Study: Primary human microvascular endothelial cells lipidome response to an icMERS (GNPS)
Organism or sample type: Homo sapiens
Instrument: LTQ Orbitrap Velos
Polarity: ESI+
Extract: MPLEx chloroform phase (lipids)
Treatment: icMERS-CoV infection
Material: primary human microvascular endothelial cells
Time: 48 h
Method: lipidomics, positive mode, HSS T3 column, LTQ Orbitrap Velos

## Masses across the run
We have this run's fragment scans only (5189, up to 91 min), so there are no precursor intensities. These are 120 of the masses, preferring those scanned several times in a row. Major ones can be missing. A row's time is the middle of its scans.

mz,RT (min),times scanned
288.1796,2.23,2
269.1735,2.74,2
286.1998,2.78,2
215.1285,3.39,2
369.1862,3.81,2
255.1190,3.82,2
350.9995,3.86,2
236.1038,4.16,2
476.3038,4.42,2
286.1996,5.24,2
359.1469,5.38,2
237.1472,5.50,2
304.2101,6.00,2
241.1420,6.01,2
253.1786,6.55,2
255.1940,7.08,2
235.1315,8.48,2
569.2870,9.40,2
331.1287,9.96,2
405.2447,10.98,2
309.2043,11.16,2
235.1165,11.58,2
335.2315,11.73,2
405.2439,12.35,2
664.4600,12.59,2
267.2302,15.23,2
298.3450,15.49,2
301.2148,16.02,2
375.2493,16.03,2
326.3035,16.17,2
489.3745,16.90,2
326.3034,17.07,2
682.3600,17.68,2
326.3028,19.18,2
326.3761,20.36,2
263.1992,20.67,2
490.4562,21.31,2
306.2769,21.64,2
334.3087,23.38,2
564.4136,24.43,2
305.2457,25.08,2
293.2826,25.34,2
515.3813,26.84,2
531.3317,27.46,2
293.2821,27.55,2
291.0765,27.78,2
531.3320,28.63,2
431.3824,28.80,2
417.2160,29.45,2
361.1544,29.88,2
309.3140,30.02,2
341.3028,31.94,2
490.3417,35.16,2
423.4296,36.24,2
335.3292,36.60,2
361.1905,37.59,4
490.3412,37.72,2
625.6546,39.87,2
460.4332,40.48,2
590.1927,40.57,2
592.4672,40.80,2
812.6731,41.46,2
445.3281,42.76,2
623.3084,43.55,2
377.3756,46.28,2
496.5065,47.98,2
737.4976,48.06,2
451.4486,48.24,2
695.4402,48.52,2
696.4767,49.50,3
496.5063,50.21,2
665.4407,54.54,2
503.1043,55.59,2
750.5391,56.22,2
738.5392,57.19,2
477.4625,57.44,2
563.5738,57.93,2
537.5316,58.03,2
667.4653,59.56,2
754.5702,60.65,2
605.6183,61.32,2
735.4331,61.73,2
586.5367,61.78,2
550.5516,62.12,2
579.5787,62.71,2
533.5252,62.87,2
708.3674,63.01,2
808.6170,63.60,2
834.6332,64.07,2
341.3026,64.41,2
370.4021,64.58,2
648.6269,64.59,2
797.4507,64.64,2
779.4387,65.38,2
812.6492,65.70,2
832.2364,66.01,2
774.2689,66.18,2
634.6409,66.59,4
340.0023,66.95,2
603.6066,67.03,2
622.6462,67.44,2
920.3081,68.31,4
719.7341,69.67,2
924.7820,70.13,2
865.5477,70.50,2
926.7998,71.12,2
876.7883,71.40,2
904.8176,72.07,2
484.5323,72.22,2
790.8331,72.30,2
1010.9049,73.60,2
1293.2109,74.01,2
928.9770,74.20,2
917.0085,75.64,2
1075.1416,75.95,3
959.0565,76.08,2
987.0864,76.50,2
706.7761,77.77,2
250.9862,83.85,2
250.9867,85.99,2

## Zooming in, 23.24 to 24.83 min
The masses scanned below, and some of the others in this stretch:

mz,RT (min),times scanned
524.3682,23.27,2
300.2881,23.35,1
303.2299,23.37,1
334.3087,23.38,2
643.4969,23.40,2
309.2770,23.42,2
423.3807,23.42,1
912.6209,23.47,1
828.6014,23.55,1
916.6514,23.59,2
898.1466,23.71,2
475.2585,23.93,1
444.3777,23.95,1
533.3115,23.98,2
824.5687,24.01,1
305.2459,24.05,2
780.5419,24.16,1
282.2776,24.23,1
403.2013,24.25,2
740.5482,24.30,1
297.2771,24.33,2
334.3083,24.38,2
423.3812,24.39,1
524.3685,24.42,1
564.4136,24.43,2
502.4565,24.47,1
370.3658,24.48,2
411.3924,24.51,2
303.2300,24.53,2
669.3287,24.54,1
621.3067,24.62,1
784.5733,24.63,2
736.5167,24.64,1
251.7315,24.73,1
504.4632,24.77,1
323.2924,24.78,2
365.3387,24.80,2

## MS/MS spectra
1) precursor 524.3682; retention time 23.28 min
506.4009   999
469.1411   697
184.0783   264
Composition C26H55NO7P+; not identified further. This scan alone may not settle the call. Some main peaks are unassigned, so the spectrum may be mixed.

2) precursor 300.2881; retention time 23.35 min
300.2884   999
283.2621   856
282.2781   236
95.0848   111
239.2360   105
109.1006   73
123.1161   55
Tentatively Palmitoylethanolamide, CCCCCCCCCCCCCCCC(=O)NCCO or a related isomer (C18H37NO2, [M+H]+). Class: Organonitrogen compounds.
Peaks: 300.2884: C18H38NO2+ precursor; 283.2621: C18H35O2+ (loss of NH3); 282.2781: C18H36NO+ (loss of H2O); 239.2360: C16H31O+ (loss of C2H7NO); 123.1161: C9H15+; 109.1006: C8H13+; 95.0848: C7H11+

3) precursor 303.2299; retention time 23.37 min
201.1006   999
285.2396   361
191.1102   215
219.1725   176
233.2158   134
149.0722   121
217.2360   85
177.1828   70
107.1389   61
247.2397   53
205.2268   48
Tentative composition C20H31O2+. Some main peaks are unassigned, so the spectrum may be mixed.

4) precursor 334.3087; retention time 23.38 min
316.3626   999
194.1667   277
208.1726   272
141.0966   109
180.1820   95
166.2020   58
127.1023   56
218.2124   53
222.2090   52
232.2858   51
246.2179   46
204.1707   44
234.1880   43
Composition C22H40NO+; not identified further. This scan alone may not settle the call. Some main peaks are unassigned, so the spectrum may be mixed.

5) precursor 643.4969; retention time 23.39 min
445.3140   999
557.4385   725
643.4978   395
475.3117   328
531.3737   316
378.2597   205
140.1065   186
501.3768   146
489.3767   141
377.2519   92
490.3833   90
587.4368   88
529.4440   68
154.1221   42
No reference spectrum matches. Formula candidates: C34H67N4O7+ 0.11. Fragments with one fitting formula: 140.1065 C8H14NO+.

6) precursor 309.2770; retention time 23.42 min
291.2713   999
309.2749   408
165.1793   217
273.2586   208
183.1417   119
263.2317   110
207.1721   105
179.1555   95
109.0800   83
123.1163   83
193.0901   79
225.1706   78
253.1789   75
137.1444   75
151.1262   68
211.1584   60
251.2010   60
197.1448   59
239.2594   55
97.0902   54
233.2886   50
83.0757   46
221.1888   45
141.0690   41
Likely formula C20H36O2 ([M+H]+, ion C20H37O2+). Some main peaks are unassigned, so the spectrum may be mixed.

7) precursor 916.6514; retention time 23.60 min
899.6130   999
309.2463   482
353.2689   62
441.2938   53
Tentative composition C46H94NO16+. This scan alone may not settle the call.

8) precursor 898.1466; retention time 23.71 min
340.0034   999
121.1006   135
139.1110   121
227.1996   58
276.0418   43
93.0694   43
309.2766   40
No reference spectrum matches. No confident formula. Fragments with one fitting formula: 139.1110 C9H15O+, 121.1006 C9H13+.

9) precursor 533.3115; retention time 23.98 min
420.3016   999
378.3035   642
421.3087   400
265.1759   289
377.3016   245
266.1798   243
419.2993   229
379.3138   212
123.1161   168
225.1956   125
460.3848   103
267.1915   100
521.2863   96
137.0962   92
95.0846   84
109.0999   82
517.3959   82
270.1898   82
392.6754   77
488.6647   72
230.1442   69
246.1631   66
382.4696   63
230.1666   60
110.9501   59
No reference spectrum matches. No confident formula. Fragments with one fitting formula: 137.0962 C9H13O+, 123.1161 C9H15+, 109.0999 C8H13+, 95.0846 C7H11+.

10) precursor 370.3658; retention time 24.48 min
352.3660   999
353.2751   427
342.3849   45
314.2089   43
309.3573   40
Tentative composition C23H48NO2+. This scan alone may not settle the call. Some main peaks are unassigned, so the spectrum may be mixed.

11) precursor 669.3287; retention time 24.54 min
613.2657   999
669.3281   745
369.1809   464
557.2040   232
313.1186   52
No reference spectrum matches. Formula candidates: C41H46N2NaO5+ 0.14. Mass differences fit C4H8 to 613.2657.

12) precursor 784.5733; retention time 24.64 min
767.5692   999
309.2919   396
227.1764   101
Tentative composition C40H82NO13+. This scan alone may not settle the call.

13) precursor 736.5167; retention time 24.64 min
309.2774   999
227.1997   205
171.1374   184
Likely formula C38H70O12 ([M+NH4]+, ion C38H74NO12+).
Peaks: 309.2774: C20H37O2+; 227.1997: C14H27O2+; 171.1374: C10H19O2+
Structure candidates for C38H70O12 [M+NH4]+, most likely first: CCCCCCCCC=CCCCCCCCC(=O)OCCOCCOCCOCCOCCOCCOCCOC(=O)CCCCC(=O)O (in silico) (0.20); not listed (0.80)

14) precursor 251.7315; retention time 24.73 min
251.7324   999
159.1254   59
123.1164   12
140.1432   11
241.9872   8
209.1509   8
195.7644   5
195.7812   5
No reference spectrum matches. No confident formula.

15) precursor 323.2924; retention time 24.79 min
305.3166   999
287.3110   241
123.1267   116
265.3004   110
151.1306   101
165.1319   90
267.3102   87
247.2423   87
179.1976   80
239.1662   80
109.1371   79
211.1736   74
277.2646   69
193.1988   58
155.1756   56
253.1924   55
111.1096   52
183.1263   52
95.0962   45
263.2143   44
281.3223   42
Composition C21H39O2+; not identified further. This scan alone may not settle the call. Some main peaks are unassigned, so the spectrum may be mixed.

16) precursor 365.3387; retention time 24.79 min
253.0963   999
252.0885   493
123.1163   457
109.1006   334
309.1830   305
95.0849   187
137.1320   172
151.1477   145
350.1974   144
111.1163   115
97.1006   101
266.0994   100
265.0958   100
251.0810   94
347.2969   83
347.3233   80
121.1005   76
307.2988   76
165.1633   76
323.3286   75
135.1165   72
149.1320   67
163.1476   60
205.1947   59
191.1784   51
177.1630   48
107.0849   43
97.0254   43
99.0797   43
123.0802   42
Likely formula C24H44O2 ([M+H]+, ion C24H45O2+).

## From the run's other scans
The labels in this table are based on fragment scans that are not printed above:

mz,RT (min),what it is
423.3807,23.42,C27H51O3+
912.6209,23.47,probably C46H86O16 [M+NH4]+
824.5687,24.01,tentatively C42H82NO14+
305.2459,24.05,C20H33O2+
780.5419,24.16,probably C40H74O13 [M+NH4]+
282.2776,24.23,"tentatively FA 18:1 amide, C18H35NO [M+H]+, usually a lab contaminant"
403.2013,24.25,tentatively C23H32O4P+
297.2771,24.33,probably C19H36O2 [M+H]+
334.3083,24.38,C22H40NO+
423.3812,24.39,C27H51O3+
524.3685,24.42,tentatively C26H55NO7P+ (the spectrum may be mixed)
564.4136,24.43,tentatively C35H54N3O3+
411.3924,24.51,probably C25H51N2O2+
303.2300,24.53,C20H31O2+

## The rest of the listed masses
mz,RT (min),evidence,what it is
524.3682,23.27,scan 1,probably C26H55NO7P+ (the spectrum may be mixed)
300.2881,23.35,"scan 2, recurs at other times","tentatively Palmitoylethanolamide or an isomer, C18H37NO2 [M+H]+ (perhaps background, or a peak's tail)"
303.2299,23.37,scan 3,tentatively C20H31O2+ (the spectrum may be mixed)
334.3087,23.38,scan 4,probably C22H40NO+ (the spectrum may be mixed)
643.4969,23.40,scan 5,not assigned
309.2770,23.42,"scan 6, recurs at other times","probably C20H36O2 [M+H]+ (the spectrum may be mixed) (perhaps background, or a peak's tail)"
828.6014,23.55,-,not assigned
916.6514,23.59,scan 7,tentatively C46H94NO16+
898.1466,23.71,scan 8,not assigned
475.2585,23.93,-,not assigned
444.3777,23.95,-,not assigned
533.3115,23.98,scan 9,not assigned
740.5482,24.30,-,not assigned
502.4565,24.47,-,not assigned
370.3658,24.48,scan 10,tentatively C23H48NO2+ (the spectrum may be mixed)
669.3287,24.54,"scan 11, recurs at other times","not assigned (perhaps background, or a peak's tail)"
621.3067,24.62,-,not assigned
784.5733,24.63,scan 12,tentatively C40H82NO13+
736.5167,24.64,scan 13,probably C38H70O12 [M+NH4]+
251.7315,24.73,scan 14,not assigned
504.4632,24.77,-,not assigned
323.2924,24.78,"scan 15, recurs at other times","probably C21H39O2+ (the spectrum may be mixed) (perhaps background, or a peak's tail)"
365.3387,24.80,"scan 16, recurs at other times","probably C24H44O2 [M+H]+ (perhaps background, or a peak's tail)"